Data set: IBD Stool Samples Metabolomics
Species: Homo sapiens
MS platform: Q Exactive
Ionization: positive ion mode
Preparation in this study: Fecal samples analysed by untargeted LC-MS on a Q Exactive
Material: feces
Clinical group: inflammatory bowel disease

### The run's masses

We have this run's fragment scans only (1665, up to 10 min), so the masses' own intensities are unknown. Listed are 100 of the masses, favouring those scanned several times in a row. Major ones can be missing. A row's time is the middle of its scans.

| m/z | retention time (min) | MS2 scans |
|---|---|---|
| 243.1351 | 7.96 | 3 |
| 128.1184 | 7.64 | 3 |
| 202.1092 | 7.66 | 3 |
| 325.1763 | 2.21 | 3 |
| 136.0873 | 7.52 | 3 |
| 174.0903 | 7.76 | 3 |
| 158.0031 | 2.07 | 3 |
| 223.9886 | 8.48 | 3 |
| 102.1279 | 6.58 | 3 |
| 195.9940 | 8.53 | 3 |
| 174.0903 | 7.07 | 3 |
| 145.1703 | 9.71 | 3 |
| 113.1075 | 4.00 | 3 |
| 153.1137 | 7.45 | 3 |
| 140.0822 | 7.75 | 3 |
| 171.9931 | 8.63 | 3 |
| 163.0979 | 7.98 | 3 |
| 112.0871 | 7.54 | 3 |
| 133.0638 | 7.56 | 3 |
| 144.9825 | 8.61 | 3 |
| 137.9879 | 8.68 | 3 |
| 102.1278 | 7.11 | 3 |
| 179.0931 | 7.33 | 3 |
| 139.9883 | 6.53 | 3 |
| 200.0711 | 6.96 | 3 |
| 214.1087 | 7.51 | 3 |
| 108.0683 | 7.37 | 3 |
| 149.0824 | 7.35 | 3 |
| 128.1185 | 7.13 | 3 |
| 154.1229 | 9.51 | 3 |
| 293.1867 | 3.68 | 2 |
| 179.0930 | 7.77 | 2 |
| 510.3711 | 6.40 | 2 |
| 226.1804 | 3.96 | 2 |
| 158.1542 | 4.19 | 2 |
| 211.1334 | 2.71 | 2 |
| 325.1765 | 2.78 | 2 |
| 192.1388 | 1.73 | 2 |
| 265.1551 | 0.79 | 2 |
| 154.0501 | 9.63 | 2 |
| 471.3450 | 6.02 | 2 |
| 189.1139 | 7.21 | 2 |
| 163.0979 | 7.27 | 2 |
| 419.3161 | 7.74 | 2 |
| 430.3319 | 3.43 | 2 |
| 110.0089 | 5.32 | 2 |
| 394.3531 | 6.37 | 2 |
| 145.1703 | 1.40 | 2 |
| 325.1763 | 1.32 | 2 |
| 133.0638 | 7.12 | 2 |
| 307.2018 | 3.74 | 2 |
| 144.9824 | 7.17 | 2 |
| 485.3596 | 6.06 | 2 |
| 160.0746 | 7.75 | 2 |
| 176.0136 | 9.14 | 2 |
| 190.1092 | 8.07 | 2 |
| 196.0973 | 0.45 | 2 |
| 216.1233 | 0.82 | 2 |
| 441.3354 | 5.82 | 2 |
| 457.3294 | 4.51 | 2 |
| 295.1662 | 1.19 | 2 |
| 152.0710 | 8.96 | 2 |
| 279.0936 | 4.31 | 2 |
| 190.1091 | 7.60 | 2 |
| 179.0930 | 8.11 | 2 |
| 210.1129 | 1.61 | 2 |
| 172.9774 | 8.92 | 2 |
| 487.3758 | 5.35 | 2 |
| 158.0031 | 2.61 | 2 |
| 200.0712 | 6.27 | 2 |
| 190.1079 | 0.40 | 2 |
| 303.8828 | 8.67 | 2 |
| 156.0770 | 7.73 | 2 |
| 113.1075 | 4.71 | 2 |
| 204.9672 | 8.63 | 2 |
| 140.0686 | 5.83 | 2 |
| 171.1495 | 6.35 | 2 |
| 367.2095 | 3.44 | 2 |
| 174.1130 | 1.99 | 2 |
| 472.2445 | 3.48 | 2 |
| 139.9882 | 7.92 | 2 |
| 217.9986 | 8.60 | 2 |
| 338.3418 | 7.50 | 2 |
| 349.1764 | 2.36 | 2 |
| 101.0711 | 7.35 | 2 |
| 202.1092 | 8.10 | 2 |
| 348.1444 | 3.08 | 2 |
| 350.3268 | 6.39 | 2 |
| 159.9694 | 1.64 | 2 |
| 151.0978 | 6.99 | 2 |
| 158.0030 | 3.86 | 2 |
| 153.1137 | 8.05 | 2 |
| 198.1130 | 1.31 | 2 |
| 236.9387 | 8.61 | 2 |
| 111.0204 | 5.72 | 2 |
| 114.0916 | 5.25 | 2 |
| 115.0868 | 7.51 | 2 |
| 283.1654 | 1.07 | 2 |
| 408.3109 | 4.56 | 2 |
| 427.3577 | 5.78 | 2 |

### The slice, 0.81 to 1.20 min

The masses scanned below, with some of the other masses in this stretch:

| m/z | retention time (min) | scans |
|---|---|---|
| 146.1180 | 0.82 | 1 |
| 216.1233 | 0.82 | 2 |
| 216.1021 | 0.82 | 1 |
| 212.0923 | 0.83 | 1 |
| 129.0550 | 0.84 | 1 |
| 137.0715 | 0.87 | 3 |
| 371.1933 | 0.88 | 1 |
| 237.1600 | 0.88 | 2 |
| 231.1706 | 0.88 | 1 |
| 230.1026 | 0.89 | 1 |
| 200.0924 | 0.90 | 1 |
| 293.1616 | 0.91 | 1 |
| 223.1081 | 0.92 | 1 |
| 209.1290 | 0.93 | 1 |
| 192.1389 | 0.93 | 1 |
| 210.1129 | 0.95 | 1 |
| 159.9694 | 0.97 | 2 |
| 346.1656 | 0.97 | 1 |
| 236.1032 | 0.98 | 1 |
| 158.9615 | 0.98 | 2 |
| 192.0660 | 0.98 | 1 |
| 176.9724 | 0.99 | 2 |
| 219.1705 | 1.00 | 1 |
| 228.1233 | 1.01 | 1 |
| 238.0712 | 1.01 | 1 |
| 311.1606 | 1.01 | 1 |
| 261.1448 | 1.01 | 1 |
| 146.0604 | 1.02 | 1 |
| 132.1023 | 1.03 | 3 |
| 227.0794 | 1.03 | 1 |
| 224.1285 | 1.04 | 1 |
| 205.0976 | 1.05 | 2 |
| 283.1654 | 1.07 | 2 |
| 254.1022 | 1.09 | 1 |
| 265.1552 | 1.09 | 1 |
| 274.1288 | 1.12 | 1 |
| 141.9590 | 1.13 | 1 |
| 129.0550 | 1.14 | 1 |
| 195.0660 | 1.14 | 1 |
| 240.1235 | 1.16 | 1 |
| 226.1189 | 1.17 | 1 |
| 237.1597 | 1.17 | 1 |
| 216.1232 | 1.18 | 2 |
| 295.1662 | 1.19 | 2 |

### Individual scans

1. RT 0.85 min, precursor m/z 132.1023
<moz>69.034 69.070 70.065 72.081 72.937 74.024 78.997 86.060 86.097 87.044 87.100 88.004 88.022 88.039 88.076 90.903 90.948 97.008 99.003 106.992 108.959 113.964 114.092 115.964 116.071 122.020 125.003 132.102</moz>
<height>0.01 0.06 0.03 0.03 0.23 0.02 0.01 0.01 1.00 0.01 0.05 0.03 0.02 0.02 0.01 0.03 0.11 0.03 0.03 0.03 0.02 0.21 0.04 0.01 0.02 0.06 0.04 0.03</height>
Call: C6H14NO2+; most likely C6H13NO2 as [M+H]+. No structure assigned. Estimated probability 0.99. Likely class: Carboxylic acids and derivatives.
Peaks: m/z 69.070 C5H9+; m/z 86.097 C5H12N+; m/z 132.102 precursor
Chance of each structure for C6H13NO2 [M+H]+: Leucine, CC(C)CC(N)C(=O)O: 0.29; Isoleucine, CCC(C)C(N)C(=O)O: 0.12; Norleucine, CCCCC(N)C(=O)O: 0.05; other: 0.54

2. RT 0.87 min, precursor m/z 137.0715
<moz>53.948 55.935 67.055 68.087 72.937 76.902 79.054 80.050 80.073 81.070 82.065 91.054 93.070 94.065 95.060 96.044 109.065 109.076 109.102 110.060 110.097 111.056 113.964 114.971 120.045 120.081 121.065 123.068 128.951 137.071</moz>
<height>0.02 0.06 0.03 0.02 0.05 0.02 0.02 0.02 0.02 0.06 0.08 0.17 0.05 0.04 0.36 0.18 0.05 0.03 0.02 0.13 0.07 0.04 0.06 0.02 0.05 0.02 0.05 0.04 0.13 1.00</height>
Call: Composition C7H9N2O+; not identified further. Estimated probability 0.91.
Peaks: m/z 67.055 C5H7+; m/z 79.054 C6H7+; m/z 80.050 C5H6N+; m/z 81.070 C6H9+; m/z 82.065 C5H8N+; m/z 94.065 C6H8N+; m/z 95.060 C5H7N2+; m/z 96.044 C5H6NO+; m/z 109.076 C6H9N2+; m/z 110.060 C6H8NO+; m/z 111.056 C5H7N2O+; m/z 120.045 C7H6NO+; m/z 137.071 precursor

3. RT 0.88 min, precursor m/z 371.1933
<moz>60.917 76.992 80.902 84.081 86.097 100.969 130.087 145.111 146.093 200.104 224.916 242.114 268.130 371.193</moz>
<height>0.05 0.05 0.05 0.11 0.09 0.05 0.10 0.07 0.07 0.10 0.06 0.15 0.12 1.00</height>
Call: Tentative composition C16H27N4O6+. This ion alone may not settle the call. Estimated probability 0.76.
Peaks: m/z 84.081 C5H10N+; m/z 86.097 C5H12N+; m/z 130.087 C6H12NO2+; m/z 146.093 C5H12N3O2+; m/z 200.104 C8H14N3O3+; m/z 242.114 C10H16N3O4+; m/z 268.130 C12H18N3O4+; m/z 371.193 precursor

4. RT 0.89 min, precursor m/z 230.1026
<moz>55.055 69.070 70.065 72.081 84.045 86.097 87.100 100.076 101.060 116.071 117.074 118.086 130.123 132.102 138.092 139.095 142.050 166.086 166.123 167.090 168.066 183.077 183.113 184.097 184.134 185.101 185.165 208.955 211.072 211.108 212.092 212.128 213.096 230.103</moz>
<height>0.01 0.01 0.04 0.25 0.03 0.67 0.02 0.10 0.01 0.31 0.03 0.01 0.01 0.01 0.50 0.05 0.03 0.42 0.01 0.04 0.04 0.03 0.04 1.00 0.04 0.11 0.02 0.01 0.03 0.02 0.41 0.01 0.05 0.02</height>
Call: Composition C10H16NO5+; not identified further. Estimated probability 1.00. Likely class: Carboxylic acids and derivatives.
Peaks: m/z 70.065 C4H8N+; m/z 72.081 C4H10N+; m/z 86.097 C5H12N+; m/z 100.076 C5H10NO+; m/z 116.071 C5H10NO2+; m/z 138.092 C8H12NO+; m/z 166.086 C9H12NO2+; m/z 184.097 C9H14NO3+; m/z 212.092 C10H14NO4+; m/z 230.103 precursor

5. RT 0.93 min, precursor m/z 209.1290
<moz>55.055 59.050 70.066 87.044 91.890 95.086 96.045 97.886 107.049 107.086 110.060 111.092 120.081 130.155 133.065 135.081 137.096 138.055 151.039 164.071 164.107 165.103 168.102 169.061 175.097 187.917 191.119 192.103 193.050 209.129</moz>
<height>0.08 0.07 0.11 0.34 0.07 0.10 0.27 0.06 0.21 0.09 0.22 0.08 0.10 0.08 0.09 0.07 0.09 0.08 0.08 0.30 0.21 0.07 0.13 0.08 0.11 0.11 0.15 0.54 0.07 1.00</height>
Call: Composition C11H17N2O2+; not identified further. Estimated probability 0.97.
Peaks: m/z 55.055 C4H7+; m/z 59.050 C3H7O+; m/z 70.066 C4H8N+; m/z 87.044 C4H7O2+; m/z 95.086 C7H11+; m/z 96.045 C5H6NO+; m/z 107.049 C7H7O+; m/z 107.086 C8H11+; m/z 110.060 C6H8NO+; m/z 111.092 C6H11N2+; m/z 120.081 C8H10N+; m/z 133.065 C9H9O+; m/z 135.081 C9H11O+; m/z 137.096 C9H13O+; m/z 138.055 C7H8NO2+; m/z 164.071 C9H10NO2+; m/z 164.107 C10H14NO+; m/z 165.103 C9H13N2O+; m/z 168.102 C9H14NO2+; m/z 191.119 C11H15N2O+; m/z 192.103 C11H14NO2+; m/z 209.129 precursor

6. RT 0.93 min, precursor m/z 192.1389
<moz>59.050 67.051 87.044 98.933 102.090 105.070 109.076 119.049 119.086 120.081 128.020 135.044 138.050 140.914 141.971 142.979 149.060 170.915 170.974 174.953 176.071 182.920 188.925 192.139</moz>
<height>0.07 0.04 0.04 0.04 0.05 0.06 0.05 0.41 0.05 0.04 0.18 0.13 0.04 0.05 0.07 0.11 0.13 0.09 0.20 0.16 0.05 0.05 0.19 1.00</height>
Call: Tentatively DEET, CCN(CC)C(=O)c1cccc(C)c1 or a related isomer (C12H17NO, [M+H]+).

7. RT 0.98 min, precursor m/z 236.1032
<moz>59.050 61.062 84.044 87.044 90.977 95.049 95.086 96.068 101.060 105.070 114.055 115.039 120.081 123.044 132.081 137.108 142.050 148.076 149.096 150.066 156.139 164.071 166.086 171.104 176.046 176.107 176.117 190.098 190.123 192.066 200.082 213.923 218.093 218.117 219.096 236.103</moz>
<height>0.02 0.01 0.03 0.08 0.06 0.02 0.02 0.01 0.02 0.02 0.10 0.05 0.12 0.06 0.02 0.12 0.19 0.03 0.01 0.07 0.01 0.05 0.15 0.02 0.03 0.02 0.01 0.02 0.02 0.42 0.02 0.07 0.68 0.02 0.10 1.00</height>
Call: Elutes with scan 6, and the two masses fit one molecule, C12H17NO, as [M+H]+ there and [M+2Na-H]+ here. From this scan alone: C11H14N3O3+; most likely C11H13N3O3 as [M+H]+. No structure assigned. Estimated probability 0.72.
Peaks: m/z 84.044 C4H6NO+; m/z 87.044 C4H7O2+; m/z 114.055 C5H8NO2+; m/z 115.039 C5H7O3+; m/z 120.081 C8H10N+; m/z 123.044 C7H7O2+; m/z 137.108 C8H13N2+; m/z 142.050 C6H8NO3+; m/z 148.076 C9H10NO+; m/z 150.066 C7H8N3O+; m/z 164.071 C9H10NO2+; m/z 166.086 C9H12NO2+; m/z 192.066 C10H10NO3+; m/z 218.093 C11H12N3O2+; m/z 236.103 precursor
Chance of each structure for C11H13N3O3 [M+H]+: 4-[(2-oxo-1,3-dihydrobenzimidazol-5-yl)amino]butanoic acid, O=C(O)CCCNc1ccc2[nH]c(=O)[nH]c2c1: 0.17; other: 0.83

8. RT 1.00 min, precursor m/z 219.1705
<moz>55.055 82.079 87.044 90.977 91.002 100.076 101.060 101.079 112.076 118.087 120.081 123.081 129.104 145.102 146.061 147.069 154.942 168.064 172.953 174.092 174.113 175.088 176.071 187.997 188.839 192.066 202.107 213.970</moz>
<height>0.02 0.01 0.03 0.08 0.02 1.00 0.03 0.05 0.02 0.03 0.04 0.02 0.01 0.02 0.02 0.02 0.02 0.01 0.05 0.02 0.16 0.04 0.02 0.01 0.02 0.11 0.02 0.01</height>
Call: Composition C10H23N2O3+; not identified further. Estimated probability 0.99.
Peaks: m/z 100.076 C5H10NO+; m/z 174.113 C8H16NO3+

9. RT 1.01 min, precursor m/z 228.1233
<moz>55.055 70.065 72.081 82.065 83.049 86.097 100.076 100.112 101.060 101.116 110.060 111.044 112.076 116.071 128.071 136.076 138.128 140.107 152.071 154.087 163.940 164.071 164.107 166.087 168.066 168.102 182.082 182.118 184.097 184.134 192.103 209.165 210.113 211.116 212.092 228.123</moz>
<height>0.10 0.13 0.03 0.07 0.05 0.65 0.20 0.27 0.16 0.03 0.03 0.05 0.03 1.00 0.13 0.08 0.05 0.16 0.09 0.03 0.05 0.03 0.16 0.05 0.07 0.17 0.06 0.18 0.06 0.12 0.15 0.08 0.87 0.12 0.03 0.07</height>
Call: Composition C11H18NO4+; not identified further. Estimated probability 1.00.
Peaks: m/z 55.055 C4H7+; m/z 70.065 C4H8N+; m/z 82.065 C5H8N+; m/z 83.049 C5H7O+; m/z 86.097 C5H12N+; m/z 100.076 C5H10NO+; m/z 100.112 C6H14N+; m/z 101.060 C5H9O2+; m/z 111.044 C6H7O2+; m/z 116.071 C5H10NO2+; m/z 128.071 C6H10NO2+; m/z 136.076 C8H10NO+; m/z 138.128 C9H16N+; m/z 140.107 C8H14NO+; m/z 152.071 C8H10NO2+; m/z 164.107 C10H14NO+; m/z 166.087 C9H12NO2+; m/z 168.066 C8H10NO3+; m/z 168.102 C9H14NO2+; m/z 182.082 C9H12NO3+; m/z 182.118 C10H16NO2+; m/z 184.097 C9H14NO3+; m/z 184.134 C10H18NO2+; m/z 192.103 C11H14NO2+; m/z 210.113 C11H16NO3+; m/z 228.123 precursor

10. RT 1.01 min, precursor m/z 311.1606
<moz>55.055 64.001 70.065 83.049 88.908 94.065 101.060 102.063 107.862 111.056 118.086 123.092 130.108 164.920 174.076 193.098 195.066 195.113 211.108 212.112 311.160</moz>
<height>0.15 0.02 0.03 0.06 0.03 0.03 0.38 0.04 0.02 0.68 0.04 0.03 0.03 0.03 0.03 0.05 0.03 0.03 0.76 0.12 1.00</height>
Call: Tentative composition C15H23N2O5+. This ion alone may not settle the call. Estimated probability 0.65.
Peaks: m/z 55.055 C4H7+; m/z 83.049 C5H7O+; m/z 94.065 C6H8N+; m/z 101.060 C5H9O2+; m/z 111.056 C5H7N2O+; m/z 118.086 C5H12NO2+; m/z 193.098 C10H13N2O2+; m/z 195.066 C10H11O4+; m/z 211.108 C10H15N2O3+; m/z 311.160 precursor

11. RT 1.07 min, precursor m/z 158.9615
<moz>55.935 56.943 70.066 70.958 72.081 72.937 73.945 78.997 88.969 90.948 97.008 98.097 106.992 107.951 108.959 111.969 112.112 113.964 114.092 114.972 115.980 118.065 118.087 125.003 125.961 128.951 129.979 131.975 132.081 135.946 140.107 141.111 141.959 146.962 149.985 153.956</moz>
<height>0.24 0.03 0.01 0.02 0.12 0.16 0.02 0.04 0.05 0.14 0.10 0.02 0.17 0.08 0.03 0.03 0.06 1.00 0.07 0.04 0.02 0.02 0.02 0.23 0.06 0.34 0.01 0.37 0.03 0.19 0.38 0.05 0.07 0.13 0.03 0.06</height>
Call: Likely salt cluster ion. Estimated probability 0.80.

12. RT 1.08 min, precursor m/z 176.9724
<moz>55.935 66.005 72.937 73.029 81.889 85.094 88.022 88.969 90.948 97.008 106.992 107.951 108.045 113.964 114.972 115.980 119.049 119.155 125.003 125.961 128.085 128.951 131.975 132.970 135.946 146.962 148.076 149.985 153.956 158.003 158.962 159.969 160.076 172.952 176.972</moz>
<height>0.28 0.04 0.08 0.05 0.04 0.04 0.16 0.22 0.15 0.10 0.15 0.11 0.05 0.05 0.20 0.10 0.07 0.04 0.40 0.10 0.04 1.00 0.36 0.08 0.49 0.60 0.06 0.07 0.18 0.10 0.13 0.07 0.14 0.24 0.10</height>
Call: Likely inorganic or metal-containing ion. Estimated probability 0.80.

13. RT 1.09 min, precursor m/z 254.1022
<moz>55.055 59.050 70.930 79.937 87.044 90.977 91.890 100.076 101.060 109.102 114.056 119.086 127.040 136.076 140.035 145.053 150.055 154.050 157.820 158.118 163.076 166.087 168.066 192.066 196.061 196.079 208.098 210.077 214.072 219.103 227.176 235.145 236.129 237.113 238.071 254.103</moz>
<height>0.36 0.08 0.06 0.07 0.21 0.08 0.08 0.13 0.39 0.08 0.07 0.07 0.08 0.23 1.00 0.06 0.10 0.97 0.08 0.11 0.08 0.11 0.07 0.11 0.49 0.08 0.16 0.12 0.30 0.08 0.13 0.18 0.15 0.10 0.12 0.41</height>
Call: C12H16NO5+; most likely C12H15NO5 as [M+H]+. No structure assigned. Estimated probability 0.72.
Peaks: m/z 55.055 C4H7+; m/z 59.050 C3H7O+; m/z 87.044 C4H7O2+; m/z 100.076 C5H10NO+; m/z 101.060 C5H9O2+; m/z 109.102 C8H13+; m/z 114.056 C5H8NO2+; m/z 119.086 C9H11+; m/z 127.040 C6H7O3+; m/z 136.076 C8H10NO+; m/z 140.035 C6H6NO3+; m/z 150.055 C8H8NO2+; m/z 154.050 C7H8NO3+; m/z 163.076 C10H11O2+; m/z 166.087 C9H12NO2+; m/z 168.066 C8H10NO3+; m/z 192.066 C10H10NO3+; m/z 196.061 C9H10NO4+; m/z 208.098 C11H14NO3+; m/z 210.077 C10H12NO4+; m/z 214.072 C9H12NO5+; m/z 238.071 C11H12NO5+; m/z 254.103 precursor

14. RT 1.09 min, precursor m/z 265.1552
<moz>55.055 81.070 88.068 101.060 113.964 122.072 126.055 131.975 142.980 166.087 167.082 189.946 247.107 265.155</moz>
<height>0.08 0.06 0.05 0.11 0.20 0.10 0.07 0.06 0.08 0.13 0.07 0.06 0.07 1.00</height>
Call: Composition C14H21N2O3+; not identified further. A better scan would help confirm this.

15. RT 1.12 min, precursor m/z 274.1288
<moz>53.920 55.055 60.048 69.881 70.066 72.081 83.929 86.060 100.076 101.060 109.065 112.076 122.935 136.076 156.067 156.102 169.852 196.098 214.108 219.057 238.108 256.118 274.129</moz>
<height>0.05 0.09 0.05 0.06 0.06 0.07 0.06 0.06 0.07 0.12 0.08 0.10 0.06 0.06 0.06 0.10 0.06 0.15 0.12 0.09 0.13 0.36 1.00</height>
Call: Composition C12H20NO6+; not identified further. Estimated probability 0.97.
Peaks: m/z 55.055 C4H7+; m/z 70.066 C4H8N+; m/z 72.081 C4H10N+; m/z 86.060 C4H8NO+; m/z 100.076 C5H10NO+; m/z 101.060 C5H9O2+; m/z 109.065 C7H9O+; m/z 112.076 C6H10NO+; m/z 136.076 C8H10NO+; m/z 156.067 C7H10NO3+; m/z 156.102 C8H14NO2+; m/z 196.098 C10H14NO3+; m/z 214.108 C10H16NO4+; m/z 238.108 C12H16NO4+; m/z 256.118 C12H18NO5+; m/z 274.129 precursor
Chance of each structure for C12H19NO6 [M+H]+: Mycosporine-GABA, COC1=C(NCCCC(=O)O)CC(O)(CO)CC1=O: 0.16; other: 0.84

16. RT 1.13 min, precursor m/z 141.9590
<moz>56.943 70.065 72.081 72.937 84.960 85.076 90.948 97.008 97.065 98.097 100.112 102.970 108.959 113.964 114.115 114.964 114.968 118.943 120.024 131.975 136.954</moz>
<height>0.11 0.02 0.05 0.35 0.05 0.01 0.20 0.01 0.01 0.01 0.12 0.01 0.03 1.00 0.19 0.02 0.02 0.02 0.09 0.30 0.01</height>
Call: Likely inorganic or metal-containing ion. Estimated probability 0.80.

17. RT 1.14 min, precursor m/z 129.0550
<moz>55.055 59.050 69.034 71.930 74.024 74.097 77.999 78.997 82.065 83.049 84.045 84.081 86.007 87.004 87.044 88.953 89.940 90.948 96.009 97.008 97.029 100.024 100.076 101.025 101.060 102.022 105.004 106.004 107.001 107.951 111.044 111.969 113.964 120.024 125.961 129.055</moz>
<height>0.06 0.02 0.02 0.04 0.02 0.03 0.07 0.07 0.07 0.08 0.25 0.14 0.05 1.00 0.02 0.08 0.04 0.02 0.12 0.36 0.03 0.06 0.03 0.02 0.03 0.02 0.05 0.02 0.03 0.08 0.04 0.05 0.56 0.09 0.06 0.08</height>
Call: Fragments with one fitting formula: 84.045 C4H6NO+, 83.049 C5H7O+, 55.055 C4H7+. Commonly read as 84.045 (glutamate or glutamine fragment), though other structures fit. No confident formula. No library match.

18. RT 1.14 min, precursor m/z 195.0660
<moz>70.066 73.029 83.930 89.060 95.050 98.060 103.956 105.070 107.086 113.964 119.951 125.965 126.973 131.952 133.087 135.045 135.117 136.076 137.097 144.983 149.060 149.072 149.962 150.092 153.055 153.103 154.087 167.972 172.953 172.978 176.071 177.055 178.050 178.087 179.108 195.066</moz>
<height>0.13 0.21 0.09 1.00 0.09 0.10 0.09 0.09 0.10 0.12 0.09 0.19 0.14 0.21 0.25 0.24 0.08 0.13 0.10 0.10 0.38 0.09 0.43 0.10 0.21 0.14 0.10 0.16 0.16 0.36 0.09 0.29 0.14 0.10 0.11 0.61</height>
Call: Precursor loses H2O to 177.055, C2H2O to 153.055, CH2O2 to 149.060, C2H4O2 to 135.045. Fragments with one fitting formula: 153.055 C8H9O3+, 133.087 C6H13O3+, 107.086 C8H11+, 105.070 C8H9+, 95.050 C6H7O+, 89.060 C4H9O2+, 73.029 C3H5O2+. Commonly read as 133.087 (polyethylene glycol unit), 89.060 (polyethylene glycol unit), though other structures fit. No confident formula. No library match.

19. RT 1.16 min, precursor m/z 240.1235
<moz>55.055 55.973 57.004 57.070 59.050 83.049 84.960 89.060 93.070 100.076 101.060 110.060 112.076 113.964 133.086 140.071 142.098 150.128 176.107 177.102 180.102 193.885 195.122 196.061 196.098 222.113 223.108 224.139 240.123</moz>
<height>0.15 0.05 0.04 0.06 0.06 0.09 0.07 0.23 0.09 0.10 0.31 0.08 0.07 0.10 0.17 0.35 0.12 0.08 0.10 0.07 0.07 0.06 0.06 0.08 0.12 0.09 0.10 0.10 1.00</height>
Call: C12H18NO4+; most likely C12H17NO4 as [M+H]+. No structure assigned. Estimated probability 0.84.
Peaks: m/z 55.055 C4H7+; m/z 57.070 C4H9+; m/z 59.050 C3H7O+; m/z 83.049 C5H7O+; m/z 89.060 C4H9O2+; m/z 93.070 C7H9+; m/z 100.076 C5H10NO+; m/z 101.060 C5H9O2+; m/z 110.060 C6H8NO+; m/z 112.076 C6H10NO+; m/z 133.086 C6H13O3+; m/z 140.071 C7H10NO2+; m/z 150.128 C10H16N+; m/z 176.107 C11H14NO+; m/z 180.102 C10H14NO2+; m/z 196.061 C9H10NO4+; m/z 196.098 C10H14NO3+; m/z 222.113 C12H16NO3+; m/z 240.123 precursor

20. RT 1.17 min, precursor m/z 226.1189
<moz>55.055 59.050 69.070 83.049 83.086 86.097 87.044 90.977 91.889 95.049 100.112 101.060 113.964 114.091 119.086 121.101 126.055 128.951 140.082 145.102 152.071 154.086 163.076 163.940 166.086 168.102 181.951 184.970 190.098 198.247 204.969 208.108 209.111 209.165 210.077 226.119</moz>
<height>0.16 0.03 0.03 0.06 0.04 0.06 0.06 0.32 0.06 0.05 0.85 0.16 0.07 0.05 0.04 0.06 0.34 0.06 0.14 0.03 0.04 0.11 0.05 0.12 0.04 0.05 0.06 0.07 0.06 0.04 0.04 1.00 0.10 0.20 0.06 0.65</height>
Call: Tentative composition C10H16N3O3+. A better scan would help confirm this. Estimated probability 0.81.
Peaks: m/z 55.055 C4H7+; m/z 83.049 C5H7O+; m/z 86.097 C5H12N+; m/z 87.044 C4H7O2+; m/z 95.049 C6H7O+; m/z 100.112 C6H14N+; m/z 101.060 C5H9O2+; m/z 114.091 C6H12NO+; m/z 121.101 C9H13+; m/z 126.055 C6H8NO2+; m/z 140.082 C6H10N3O+; m/z 152.071 C8H10NO2+; m/z 154.086 C8H12NO2+; m/z 168.102 C9H14NO2+; m/z 190.098 C10H12N3O+; m/z 208.108 C10H14N3O2+; m/z 226.119 precursor

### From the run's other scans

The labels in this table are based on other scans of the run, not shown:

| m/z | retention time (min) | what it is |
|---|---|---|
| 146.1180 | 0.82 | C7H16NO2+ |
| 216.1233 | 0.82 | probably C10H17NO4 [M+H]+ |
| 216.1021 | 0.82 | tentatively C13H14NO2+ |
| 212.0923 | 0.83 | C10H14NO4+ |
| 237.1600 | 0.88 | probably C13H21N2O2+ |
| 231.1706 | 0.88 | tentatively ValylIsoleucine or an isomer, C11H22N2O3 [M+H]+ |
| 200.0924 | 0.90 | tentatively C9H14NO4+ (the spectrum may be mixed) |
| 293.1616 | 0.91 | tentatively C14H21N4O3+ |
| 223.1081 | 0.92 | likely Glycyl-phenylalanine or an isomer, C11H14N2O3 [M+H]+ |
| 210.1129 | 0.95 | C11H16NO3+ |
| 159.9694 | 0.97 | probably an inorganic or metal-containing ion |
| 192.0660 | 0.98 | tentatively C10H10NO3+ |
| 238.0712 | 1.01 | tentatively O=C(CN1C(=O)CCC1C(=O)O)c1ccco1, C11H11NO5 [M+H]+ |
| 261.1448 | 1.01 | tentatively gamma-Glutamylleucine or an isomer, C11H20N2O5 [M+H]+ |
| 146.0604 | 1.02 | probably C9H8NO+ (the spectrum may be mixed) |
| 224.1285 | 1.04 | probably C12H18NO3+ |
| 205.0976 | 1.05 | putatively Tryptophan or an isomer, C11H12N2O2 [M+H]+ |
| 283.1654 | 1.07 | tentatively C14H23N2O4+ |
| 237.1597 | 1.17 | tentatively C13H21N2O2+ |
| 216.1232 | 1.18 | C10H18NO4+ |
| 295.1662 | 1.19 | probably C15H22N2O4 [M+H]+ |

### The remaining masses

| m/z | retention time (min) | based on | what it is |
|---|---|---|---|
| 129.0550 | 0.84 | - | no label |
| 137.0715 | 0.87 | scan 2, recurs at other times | C7H9N2O+ (perhaps background, or a peak's tail) |
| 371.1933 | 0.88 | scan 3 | tentatively C16H27N4O6+ |
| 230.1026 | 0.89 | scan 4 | C10H16NO5+ |
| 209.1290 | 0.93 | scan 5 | C11H17N2O2+ |
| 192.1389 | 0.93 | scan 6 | tentatively DEET or an isomer, C12H17NO [M+H]+ |
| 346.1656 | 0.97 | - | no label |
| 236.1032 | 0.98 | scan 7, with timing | probably C11H13N3O3 [M+H]+, though it may just be [M+2Na-H]+ of the molecule that gives 192.1389 (tentatively DEET or an isomer) |
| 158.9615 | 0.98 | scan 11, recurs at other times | probably a salt cluster ion (perhaps background, or a peak's tail) |
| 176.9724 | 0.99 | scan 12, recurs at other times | probably an inorganic or metal-containing ion (perhaps background, or a peak's tail) |
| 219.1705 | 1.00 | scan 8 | C10H23N2O3+ |
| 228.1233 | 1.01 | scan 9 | C11H18NO4+ |
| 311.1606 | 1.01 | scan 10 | tentatively C15H23N2O5+ |
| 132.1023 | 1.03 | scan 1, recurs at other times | probably C6H13NO2 [M+H]+ (perhaps background, or a peak's tail) |
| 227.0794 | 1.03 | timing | probably [M+Na]+ of the molecule that gives 205.0976 (putatively Tryptophan or an isomer) |
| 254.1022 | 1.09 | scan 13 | probably C12H15NO5 [M+H]+ |
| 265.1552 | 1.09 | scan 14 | probably C14H21N2O3+ |
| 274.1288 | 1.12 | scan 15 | C12H20NO6+ |
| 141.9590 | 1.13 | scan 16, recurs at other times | probably an inorganic or metal-containing ion (perhaps background, or a peak's tail) |
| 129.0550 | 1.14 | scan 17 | no label |
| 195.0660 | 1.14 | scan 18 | no label |
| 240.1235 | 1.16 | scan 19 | probably C12H17NO4 [M+H]+ |
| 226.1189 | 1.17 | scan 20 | tentatively C10H16N3O3+ |

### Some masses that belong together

- At 1.05 min, 2 masses probably come from one molecule, putatively Tryptophan or an isomer (C11H12N2O2): 205.0976 [M+H]+ and 227.0794 [M+Na]+.